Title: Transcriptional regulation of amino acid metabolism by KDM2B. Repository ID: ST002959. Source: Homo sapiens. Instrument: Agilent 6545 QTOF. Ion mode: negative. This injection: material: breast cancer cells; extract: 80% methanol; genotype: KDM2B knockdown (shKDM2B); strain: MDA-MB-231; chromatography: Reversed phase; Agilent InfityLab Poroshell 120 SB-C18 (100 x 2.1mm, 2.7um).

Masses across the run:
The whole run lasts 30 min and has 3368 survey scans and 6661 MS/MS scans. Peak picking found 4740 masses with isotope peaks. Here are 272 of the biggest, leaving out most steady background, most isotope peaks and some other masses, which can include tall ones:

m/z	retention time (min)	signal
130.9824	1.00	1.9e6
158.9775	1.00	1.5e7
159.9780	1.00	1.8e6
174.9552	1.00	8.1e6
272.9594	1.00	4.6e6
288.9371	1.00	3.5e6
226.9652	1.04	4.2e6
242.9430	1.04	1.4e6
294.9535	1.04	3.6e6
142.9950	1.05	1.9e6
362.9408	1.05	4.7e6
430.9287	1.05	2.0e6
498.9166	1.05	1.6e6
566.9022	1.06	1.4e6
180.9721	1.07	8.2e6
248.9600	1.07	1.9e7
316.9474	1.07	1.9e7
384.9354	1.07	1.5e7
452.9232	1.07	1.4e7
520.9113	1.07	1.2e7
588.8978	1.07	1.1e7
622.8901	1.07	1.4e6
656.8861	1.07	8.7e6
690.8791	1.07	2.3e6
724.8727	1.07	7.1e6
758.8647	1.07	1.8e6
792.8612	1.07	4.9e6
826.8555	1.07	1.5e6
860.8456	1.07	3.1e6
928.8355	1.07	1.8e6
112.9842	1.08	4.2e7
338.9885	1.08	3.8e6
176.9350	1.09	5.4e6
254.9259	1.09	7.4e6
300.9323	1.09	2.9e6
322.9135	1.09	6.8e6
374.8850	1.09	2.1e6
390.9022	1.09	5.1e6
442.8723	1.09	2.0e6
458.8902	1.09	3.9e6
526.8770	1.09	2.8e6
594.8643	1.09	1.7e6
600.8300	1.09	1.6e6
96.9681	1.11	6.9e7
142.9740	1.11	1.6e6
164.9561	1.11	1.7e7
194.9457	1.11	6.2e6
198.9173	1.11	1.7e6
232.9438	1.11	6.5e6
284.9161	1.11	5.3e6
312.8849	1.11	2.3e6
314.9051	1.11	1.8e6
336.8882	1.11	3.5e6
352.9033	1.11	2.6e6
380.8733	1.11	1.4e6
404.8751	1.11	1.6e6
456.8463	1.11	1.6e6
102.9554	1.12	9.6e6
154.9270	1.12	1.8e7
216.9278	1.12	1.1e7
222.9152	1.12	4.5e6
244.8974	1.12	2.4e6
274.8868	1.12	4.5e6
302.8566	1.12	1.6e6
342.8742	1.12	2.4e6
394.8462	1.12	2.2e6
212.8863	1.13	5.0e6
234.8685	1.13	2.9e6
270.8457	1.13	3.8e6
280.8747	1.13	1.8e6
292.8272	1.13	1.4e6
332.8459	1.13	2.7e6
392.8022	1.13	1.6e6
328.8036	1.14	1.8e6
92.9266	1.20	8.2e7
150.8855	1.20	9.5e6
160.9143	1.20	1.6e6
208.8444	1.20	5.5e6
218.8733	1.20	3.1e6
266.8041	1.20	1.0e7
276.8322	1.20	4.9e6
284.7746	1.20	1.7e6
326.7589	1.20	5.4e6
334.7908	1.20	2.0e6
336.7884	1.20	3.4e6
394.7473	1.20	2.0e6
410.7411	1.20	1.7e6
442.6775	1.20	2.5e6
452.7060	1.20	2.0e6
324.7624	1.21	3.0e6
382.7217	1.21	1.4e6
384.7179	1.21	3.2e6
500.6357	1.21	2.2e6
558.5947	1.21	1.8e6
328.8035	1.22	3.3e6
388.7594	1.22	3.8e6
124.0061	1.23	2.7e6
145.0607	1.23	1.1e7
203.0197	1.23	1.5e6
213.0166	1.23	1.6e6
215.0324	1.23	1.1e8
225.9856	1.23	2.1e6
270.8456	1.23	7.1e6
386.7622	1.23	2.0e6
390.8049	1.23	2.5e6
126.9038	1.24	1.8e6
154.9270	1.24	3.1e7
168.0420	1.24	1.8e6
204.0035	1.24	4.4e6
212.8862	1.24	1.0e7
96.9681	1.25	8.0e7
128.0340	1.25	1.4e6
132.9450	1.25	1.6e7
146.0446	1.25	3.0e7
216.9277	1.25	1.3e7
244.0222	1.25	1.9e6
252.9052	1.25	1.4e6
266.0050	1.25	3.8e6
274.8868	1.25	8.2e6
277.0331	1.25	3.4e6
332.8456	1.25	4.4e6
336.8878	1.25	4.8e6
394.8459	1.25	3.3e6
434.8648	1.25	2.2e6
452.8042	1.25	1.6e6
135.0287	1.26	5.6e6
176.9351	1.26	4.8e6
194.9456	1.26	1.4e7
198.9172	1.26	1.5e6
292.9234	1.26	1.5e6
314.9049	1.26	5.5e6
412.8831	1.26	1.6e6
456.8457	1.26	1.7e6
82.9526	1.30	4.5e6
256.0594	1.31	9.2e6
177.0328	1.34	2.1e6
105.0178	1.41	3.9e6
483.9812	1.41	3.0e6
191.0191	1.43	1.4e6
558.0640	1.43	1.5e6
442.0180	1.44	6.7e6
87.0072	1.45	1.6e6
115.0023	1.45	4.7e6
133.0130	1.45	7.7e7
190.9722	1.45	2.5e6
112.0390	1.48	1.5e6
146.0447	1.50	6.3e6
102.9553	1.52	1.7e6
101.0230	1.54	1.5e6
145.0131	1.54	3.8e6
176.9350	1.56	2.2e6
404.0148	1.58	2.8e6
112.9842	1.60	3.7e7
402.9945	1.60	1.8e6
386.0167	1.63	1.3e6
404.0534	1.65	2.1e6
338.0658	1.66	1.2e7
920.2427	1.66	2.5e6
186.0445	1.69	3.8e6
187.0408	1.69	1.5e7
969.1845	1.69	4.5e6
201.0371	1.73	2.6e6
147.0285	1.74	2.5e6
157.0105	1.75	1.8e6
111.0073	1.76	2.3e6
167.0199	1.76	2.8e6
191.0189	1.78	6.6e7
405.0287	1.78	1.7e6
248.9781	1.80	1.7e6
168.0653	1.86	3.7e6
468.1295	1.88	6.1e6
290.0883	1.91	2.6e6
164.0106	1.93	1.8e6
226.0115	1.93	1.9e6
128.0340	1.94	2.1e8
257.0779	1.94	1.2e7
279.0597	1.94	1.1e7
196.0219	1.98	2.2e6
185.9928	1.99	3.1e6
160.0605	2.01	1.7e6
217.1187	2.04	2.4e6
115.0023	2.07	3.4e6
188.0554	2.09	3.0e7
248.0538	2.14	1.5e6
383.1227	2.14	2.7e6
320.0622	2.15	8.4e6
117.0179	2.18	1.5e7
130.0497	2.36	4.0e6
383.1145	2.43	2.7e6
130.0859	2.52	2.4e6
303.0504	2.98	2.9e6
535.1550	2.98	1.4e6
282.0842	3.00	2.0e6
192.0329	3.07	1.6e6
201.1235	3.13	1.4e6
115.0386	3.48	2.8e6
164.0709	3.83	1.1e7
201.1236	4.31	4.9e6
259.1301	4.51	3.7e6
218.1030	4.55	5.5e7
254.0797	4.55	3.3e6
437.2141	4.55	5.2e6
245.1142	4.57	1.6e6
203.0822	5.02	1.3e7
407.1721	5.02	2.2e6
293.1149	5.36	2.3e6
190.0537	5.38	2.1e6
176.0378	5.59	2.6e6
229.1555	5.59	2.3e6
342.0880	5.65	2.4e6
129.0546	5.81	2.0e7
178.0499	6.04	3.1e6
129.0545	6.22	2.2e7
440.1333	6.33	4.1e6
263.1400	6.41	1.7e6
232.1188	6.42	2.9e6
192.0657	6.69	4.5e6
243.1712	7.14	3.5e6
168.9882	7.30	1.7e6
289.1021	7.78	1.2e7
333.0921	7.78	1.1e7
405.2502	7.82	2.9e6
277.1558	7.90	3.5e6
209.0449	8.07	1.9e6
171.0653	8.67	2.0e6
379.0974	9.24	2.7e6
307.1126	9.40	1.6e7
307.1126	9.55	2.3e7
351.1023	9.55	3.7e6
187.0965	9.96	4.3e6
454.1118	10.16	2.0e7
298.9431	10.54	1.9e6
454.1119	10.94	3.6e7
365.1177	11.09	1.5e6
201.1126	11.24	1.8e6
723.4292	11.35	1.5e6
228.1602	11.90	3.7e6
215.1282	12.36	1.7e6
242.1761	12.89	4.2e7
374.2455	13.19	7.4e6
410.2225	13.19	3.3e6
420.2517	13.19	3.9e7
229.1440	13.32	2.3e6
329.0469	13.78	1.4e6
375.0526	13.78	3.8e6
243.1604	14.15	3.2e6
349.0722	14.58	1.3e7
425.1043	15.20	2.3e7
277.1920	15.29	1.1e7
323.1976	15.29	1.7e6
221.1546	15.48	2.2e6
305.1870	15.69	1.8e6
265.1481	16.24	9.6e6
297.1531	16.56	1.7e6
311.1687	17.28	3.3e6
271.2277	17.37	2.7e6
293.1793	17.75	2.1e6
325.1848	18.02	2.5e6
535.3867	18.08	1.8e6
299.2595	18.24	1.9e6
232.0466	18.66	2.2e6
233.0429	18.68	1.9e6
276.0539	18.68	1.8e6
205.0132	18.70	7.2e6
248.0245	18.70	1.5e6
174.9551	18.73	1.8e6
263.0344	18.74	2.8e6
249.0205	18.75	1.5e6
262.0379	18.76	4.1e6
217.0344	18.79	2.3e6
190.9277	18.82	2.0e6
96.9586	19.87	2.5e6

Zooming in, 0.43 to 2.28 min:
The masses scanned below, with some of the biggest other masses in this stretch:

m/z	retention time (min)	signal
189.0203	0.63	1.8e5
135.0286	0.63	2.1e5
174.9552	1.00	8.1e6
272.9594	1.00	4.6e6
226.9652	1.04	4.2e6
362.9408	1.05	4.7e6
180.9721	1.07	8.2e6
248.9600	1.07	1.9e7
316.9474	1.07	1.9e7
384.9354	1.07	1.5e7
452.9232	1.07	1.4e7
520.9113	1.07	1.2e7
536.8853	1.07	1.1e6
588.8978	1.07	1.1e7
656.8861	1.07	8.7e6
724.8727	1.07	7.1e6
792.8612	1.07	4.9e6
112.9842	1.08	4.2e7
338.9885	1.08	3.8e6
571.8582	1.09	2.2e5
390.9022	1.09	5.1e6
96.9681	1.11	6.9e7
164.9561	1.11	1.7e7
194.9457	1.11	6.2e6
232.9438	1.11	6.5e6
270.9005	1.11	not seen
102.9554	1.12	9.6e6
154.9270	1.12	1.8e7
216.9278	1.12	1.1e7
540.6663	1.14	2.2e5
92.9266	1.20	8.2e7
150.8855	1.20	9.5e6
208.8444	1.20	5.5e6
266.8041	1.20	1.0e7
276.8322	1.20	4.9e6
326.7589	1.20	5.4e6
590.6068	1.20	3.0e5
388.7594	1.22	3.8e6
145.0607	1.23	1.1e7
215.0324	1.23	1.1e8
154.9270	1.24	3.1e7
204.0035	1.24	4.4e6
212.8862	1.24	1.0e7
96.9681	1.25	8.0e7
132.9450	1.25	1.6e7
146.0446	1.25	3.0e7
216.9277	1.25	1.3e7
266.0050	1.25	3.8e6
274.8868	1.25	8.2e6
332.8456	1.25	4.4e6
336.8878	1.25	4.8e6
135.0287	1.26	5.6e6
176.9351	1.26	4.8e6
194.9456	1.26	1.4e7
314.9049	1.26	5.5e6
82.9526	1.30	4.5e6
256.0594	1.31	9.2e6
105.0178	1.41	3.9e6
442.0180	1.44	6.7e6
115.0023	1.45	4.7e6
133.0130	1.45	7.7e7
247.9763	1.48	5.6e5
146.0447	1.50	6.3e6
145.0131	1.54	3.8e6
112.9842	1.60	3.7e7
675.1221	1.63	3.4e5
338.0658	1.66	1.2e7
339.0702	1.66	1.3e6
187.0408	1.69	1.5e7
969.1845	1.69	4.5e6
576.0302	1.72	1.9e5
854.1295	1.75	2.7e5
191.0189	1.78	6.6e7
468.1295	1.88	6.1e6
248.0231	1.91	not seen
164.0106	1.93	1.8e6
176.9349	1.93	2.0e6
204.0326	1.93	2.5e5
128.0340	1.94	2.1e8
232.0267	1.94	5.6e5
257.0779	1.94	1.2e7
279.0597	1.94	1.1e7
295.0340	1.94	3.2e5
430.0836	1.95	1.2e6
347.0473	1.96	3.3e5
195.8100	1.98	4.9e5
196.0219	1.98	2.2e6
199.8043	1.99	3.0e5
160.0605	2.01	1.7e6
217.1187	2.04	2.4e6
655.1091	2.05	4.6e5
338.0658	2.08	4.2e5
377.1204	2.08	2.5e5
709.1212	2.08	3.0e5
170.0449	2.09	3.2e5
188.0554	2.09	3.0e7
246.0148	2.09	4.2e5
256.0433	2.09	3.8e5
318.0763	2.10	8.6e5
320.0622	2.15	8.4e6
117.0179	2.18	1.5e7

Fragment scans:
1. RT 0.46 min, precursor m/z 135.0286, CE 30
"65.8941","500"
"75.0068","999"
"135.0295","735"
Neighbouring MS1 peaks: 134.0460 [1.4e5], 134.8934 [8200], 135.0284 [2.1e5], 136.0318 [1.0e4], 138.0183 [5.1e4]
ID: Ion formula C4H7O5-; adduct and structure open.

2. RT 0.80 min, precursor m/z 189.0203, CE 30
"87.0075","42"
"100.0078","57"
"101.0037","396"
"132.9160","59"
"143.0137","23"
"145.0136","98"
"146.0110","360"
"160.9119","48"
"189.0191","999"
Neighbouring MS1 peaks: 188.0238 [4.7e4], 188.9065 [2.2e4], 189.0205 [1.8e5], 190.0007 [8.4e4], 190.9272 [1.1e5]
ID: Not annotated.

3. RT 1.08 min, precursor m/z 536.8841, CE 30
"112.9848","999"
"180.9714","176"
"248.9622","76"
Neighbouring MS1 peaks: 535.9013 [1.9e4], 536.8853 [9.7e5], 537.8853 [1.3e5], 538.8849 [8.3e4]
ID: Reads as inorganic or metal-containing ion. Confidence 0.80.

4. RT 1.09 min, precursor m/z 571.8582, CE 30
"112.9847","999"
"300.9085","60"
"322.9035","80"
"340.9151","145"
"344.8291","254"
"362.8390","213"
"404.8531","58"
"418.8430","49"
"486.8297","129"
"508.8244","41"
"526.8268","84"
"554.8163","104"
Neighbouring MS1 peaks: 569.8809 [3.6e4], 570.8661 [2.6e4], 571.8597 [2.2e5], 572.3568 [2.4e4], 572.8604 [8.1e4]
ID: Reads as inorganic or metal-containing ion. Confidence 0.65.

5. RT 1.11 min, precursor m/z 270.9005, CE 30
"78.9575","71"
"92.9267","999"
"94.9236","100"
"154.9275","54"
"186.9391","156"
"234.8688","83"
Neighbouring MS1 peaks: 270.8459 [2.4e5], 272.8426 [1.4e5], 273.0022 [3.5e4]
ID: Reads as inorganic or metal-containing ion. Confidence 0.65.

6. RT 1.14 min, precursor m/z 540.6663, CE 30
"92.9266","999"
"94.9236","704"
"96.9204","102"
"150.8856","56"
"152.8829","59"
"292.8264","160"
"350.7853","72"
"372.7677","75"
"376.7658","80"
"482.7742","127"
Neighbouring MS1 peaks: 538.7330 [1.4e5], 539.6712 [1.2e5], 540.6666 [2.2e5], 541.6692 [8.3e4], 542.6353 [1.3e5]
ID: Reads as inorganic or metal-containing ion. Confidence 0.65.

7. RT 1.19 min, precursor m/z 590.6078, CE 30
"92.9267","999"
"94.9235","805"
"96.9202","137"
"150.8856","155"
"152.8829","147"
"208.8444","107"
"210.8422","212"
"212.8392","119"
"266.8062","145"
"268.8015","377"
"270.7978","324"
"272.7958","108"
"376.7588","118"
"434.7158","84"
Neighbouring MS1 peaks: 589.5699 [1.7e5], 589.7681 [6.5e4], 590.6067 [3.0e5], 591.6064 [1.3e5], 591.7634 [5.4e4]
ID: Reads as inorganic or metal-containing ion. Confidence 0.80.

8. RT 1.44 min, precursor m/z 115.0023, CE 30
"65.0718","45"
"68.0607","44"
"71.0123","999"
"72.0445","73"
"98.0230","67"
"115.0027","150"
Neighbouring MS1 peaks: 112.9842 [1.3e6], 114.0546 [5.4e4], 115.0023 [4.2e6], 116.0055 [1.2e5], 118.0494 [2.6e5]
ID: Precursor loses CO2 to 71.0123.

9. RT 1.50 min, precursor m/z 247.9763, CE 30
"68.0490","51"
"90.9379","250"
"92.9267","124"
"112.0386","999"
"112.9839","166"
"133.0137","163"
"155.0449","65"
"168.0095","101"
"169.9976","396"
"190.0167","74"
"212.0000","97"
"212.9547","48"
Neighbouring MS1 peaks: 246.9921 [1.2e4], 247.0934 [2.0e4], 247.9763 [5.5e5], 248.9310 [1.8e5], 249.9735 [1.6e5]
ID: Precursor loses HPO3 to 168.0095.

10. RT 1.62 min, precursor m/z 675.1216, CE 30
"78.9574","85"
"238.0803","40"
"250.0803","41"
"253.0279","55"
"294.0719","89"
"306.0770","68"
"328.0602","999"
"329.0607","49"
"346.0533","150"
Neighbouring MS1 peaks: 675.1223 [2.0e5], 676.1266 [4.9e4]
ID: Unassigned.

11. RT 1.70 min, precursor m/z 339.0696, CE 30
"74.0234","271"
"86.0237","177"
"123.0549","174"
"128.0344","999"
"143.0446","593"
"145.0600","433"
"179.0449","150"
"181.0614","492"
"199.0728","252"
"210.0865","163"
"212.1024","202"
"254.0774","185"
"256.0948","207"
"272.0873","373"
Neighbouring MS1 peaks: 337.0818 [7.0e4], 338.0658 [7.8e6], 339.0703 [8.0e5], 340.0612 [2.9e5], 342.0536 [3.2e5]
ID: Ion formula probably C10H16N3O8S-. What was isolated is the M+1 isotope of that ion. Confidence 0.64.

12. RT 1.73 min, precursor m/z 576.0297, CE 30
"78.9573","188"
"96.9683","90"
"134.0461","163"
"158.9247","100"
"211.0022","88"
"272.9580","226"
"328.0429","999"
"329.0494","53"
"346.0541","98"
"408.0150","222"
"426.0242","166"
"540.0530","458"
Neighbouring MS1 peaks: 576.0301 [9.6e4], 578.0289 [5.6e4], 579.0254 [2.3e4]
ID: Likely formula C15H22ClN5O13P2 ([M-H]-, ion C15H21ClN5O13P2-). Confidence 0.71.
Peaks:
  134.0461 = C5H4N5-
  158.9247 = CHClO5P-
Chance of each structure:
  Nc1ncnc2c1ncn2C1OC(COP(=O)(O)OP(=O)(O)OCC2OC(O)C(Cl)C2O)C(O)C1O as [M-H]- (13%)
  Nc1ncnc2c1ncn2C1OC(COP(=O)(O)OP(=O)([O-])OCC2[O+]=CC(O)C2O)C(O)C1O as [M+Cl]- (4%)
  Nc1ncnc2c1ncn2C1OC2COP(=O)(O)OP(=O)(O)OCC3OC(OC1C2O)C(O)C3O as [M+Cl]- (3%)
  not listed (80%)

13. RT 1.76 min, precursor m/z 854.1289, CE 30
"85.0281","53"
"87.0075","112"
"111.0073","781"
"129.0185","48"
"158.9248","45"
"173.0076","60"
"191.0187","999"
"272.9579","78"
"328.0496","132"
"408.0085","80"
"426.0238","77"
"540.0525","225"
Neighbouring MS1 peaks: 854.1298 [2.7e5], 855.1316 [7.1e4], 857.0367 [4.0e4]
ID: No confident match or formula.

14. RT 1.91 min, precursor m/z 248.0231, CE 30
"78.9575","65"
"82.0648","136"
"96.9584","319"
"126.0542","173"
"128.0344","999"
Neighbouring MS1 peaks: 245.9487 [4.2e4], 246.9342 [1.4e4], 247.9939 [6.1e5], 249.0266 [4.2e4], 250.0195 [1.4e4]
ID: Ion formula probably C8H10NO6S-. Confidence 0.63.
Peaks:
  82.0648 = C5H8N-
  96.9584 = HO4S-
  126.0542 = C6H8NO2-
  128.0344 = C5H6NO3-

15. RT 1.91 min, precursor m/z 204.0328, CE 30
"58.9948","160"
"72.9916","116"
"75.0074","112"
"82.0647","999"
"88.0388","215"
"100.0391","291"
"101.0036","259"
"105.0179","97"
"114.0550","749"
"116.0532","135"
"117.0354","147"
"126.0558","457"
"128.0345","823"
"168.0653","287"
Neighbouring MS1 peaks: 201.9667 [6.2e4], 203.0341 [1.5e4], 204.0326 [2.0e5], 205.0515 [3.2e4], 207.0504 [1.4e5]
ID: Unknown.

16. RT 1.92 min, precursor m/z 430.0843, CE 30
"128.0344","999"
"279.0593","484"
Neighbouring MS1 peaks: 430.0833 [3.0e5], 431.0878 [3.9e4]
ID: Formula candidates: C21H15F3N3O2S- 0.57. Top candidate: [M-H]- of C21H16F3N3O2S.

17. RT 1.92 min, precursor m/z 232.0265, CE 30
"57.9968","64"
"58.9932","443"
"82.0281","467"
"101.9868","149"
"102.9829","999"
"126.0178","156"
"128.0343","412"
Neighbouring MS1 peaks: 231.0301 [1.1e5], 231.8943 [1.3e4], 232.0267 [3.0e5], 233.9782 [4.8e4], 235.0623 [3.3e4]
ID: Precursor loses C5H7NO3 to 102.9829.

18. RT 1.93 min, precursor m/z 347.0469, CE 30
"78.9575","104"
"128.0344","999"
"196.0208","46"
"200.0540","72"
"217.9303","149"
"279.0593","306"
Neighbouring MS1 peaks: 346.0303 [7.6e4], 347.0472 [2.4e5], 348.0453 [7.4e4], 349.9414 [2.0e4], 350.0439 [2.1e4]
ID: Formula candidates: C12H16N2O6PS- 0.11.

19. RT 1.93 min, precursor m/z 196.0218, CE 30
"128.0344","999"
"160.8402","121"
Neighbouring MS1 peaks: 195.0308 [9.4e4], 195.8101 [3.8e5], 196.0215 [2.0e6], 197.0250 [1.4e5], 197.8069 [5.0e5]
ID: Reads as inorganic or metal-containing ion. A better scan would help confirm this. Confidence 0.74.

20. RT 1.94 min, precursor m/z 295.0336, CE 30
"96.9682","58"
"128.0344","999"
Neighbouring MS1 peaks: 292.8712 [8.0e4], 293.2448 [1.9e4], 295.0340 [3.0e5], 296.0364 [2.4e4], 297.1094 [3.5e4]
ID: Formula candidates: C8H12N2O8P- 0.57; C13H6F3N2O3- 0.17. Top candidate: [M-H]- of C8H13N2O8P. Under C8H12N2O8P-: assigned ions: 128.0344 C5H6NO3-, 96.9682 H2O4P-.

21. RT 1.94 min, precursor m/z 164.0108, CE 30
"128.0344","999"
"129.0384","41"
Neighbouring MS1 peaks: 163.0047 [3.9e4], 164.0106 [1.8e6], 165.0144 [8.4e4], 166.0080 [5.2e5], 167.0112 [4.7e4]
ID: Ion formula probably C5H7ClNO3-. Confidence 0.81.
Peaks:
  128.0344 = C5H6NO3- (loss of HCl)
Chance of each structure for C5H7NO3 [M+Cl]-:
  Pyroglutamic acid, O=C1CCC(C(=O)O)N1 (13%)
  not listed (87%)

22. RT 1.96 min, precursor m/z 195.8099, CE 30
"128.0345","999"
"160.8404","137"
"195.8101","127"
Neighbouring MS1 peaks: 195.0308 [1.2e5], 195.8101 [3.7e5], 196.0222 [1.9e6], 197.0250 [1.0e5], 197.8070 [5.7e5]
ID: Reads as inorganic or metal-containing ion. A better scan would help confirm this. Confidence 0.78. The spectrum may be mixed.

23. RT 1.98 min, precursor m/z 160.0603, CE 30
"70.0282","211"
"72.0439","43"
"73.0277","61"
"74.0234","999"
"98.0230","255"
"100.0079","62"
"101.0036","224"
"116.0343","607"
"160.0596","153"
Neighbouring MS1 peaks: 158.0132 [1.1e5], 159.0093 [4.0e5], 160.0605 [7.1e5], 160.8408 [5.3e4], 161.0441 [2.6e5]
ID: Likely formula C6H11NO4 ([M-H]-, ion C6H10NO4-). Confidence 0.89. Likely class: Carboxylic acids and derivatives.
Peaks:
  72.0439 = C3H6NO- (loss of C3H4O3)
  74.0234 = C2H4NO2- (loss of C4H6O2)
  98.0230 = C4H4NO2- (loss of C2H6O2)
  116.0343 = C4H6NO3- (loss of C2H4O)
  160.0596 = C6H10NO4- precursor
Chance of each structure for C6H11NO4 [M-H]-:
  N-acetyl-threonine, CC(=O)NC(C(=O)O)C(C)O (21%)
  not listed (79%)

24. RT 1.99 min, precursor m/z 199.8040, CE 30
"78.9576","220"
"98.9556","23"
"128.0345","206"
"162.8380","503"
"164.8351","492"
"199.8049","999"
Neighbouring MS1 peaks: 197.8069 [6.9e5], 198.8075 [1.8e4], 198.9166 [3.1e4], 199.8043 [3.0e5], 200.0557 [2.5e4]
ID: Reads as inorganic or metal-containing ion. Confidence 0.80.

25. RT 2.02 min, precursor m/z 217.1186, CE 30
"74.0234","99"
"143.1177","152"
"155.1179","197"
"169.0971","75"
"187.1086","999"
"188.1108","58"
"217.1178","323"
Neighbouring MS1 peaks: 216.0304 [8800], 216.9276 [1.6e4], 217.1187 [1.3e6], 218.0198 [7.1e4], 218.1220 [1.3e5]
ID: Likely formula C9H18N2O4 ([M-H]-, ion C9H17N2O4-).

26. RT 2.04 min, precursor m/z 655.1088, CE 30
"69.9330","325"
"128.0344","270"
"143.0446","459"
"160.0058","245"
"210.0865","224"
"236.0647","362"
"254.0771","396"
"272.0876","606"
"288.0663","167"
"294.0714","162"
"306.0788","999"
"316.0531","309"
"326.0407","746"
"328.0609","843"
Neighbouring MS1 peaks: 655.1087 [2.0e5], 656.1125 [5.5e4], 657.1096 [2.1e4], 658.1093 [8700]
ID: Not annotated.

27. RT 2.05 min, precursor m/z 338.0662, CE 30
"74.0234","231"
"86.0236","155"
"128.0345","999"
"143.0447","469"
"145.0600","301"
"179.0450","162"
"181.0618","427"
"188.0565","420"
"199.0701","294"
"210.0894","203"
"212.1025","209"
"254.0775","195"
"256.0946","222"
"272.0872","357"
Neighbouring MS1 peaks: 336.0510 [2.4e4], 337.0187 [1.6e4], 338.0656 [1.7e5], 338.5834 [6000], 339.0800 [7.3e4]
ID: [M-H]- of C10H17N3O8S; a weak lead is NC(CCC(=O)NC(CS(=O)O)C(=O)NCC(=O)O)C(=O)O or something close to it. Confidence 0.68.
Peaks:
  74.0234 = C2H4NO2-
  86.0236 = C3H4NO2-
  128.0345 = C5H6NO3-
  143.0447 = C5H7N2O3-
  145.0600 = C5H9N2O3-
  179.0450 = C8H7N2O3-
  199.0701 = C8H11N2O4-
  212.1025 = C9H14N3O3-
  272.0872 = C10H14N3O6- (loss of H2O2S)

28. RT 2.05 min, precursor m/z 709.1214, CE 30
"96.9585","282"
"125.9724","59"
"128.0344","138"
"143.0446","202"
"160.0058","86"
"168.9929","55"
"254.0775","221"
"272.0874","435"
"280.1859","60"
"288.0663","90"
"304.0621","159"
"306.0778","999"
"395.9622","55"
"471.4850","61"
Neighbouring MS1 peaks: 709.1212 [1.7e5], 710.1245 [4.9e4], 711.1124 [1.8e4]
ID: Unknown.

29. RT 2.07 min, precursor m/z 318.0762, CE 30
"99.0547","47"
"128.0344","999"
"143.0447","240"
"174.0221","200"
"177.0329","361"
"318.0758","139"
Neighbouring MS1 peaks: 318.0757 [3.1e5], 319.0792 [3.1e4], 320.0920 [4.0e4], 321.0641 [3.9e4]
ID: [M-H]- of C11H17N3O6S; a weak lead is NC(CSCN1C(=O)CCC1C(=O)O)C(=O)NCC(=O)O or something close to it. Confidence 0.57. Likely class: Carboxylic acids and derivatives.
Peaks:
  99.0547 = C4H7N2O-
  128.0344 = C5H6NO3-
  143.0447 = C5H7N2O3-
  174.0221 = C6H8NO3S-
  177.0329 = C5H9N2O3S-
  318.0758 = C11H16N3O6S- precursor

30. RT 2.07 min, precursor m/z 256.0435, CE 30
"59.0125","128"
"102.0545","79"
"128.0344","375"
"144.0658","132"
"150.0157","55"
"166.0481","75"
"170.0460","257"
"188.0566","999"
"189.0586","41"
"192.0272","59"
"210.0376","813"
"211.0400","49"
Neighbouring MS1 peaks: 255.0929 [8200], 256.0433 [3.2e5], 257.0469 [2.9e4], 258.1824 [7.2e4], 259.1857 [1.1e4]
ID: Ion formula C8H11NNaO7-; adduct and structure open. Confidence 0.98. Likely class: Carboxylic acids and derivatives. This ion alone may not settle the call.
Peaks:
  59.0125 = C2H3O2-
  102.0545 = C4H8NO2-
  128.0344 = C5H6NO3-
  144.0658 = C6H10NO3-
  150.0157 = C5H5NNaO3-
  166.0481 = C6H9NNaO3- (loss of C2H2O4)
  210.0376 = C7H9NNaO5- (loss of CH2O2)

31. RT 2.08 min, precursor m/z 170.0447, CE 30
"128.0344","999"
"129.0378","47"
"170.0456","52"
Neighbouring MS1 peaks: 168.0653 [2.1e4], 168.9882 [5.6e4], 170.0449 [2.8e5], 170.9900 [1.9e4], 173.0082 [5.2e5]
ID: Likely formula C7H9NO4 ([M-H]-, ion C7H8NO4-). Confidence 0.71.
Peaks:
  128.0344 = C5H6NO3- (loss of C2H2O)
  170.0456 = C7H8NO4- precursor

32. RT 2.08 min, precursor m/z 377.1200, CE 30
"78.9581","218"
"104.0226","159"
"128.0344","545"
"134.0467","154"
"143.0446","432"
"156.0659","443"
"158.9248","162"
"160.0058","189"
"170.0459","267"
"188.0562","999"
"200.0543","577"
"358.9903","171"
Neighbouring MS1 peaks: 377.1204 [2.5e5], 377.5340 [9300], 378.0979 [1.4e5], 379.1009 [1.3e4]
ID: Ion formula C14H21N2O10-; adduct and structure open. Confidence 0.97. Likely class: Carboxylic acids and derivatives.
Peaks:
  128.0344 = C5H6NO3-
  134.0467 = C7H6N2O-•
  143.0446 = C5H7N2O3-
  156.0659 = C7H10NO3-
  200.0543 = C8H10NO5-

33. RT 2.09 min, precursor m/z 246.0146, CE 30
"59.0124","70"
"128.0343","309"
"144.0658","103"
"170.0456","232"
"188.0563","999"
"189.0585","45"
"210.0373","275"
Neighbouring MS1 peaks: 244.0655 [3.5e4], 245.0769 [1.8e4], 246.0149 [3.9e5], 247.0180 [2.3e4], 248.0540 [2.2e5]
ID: Precursor loses HCl to 210.0373.

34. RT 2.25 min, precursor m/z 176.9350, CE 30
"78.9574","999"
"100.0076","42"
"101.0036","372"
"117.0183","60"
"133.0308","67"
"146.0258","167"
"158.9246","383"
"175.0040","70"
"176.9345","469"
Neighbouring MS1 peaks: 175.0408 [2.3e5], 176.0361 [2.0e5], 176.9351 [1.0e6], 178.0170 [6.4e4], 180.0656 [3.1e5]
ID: Precursor loses H3PO4 to 78.9574.

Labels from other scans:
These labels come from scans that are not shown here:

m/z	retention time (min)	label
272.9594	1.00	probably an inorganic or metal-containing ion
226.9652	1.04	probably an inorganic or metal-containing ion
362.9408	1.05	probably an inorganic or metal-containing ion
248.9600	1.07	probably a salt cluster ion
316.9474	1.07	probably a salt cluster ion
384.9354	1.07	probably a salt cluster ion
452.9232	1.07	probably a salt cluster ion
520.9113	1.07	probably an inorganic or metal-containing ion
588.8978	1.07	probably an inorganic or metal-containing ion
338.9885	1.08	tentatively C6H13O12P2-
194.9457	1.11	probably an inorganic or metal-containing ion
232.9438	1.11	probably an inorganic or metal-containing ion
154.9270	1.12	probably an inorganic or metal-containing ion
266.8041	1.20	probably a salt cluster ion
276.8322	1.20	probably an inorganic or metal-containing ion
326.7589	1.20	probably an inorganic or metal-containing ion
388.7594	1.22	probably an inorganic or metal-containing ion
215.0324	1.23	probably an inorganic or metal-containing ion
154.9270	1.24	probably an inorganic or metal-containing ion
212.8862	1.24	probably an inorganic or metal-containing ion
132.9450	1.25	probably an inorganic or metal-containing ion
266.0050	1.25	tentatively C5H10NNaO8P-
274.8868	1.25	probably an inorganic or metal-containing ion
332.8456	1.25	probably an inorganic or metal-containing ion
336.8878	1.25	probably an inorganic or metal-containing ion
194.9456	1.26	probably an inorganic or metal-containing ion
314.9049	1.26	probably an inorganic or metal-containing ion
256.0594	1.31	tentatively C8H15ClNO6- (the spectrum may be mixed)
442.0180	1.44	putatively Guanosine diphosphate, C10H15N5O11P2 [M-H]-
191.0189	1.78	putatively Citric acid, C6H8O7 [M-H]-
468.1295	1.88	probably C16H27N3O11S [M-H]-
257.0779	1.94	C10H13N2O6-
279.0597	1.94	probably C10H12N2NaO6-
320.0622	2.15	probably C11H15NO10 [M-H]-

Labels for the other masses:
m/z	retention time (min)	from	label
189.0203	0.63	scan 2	unknown
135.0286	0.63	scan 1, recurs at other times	probably C4H7O5- (perhaps background, or a peak's tail)
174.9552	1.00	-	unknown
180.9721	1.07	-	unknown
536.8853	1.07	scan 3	probably an inorganic or metal-containing ion
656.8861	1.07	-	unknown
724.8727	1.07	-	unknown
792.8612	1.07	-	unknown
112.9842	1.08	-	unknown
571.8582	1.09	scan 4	probably an inorganic or metal-containing ion
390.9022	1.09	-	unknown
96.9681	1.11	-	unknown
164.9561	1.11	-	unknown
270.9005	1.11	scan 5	probably an inorganic or metal-containing ion (not in the survey scan, so doubtful)
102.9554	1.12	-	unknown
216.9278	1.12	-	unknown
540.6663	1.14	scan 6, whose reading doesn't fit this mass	unknown
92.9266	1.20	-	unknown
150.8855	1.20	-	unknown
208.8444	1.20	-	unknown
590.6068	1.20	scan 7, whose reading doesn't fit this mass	unknown
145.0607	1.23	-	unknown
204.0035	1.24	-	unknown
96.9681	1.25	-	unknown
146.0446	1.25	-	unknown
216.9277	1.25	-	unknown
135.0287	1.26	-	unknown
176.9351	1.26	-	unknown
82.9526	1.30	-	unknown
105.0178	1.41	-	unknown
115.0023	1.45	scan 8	unknown
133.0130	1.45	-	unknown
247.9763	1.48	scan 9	unknown
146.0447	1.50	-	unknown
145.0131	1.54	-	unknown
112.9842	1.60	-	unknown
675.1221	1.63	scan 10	unknown
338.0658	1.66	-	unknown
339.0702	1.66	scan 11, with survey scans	probably an isotope peak of 338.0658
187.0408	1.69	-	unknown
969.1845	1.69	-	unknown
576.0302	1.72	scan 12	probably C15H22ClN5O13P2 [M-H]-
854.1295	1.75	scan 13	unknown
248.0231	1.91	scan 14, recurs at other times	tentatively C8H10NO6S- (not in the survey scan, so doubtful) (perhaps background, or a peak's tail)
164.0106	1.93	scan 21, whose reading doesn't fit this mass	unknown
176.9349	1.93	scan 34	unknown
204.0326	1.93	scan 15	unknown
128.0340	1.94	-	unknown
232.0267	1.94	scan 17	unknown
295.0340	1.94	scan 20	unknown
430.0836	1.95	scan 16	unknown
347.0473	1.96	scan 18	unknown
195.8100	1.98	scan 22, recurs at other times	probably an inorganic or metal-containing ion (perhaps background, or a peak's tail)
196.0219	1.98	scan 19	probably an inorganic or metal-containing ion
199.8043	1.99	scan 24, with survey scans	probably an isotope peak of 197.8069
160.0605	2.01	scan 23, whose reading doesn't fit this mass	unknown
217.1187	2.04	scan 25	probably C9H18N2O4 [M-H]-
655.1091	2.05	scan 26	unknown
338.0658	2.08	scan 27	tentatively NC(CCC(=O)NC(CS(=O)O)C(=O)NCC(=O)O)C(=O)O or an isomer, C10H17N3O8S [M-H]-
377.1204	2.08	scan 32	C14H21N2O10-
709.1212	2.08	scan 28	unknown
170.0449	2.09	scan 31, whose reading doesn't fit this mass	unknown
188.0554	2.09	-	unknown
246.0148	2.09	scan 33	unknown
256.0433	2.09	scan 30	probably C8H11NNaO7-
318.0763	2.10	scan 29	tentatively NC(CSCN1C(=O)CCC1C(=O)O)C(=O)NCC(=O)O or an isomer, C11H17N3O6S [M-H]-
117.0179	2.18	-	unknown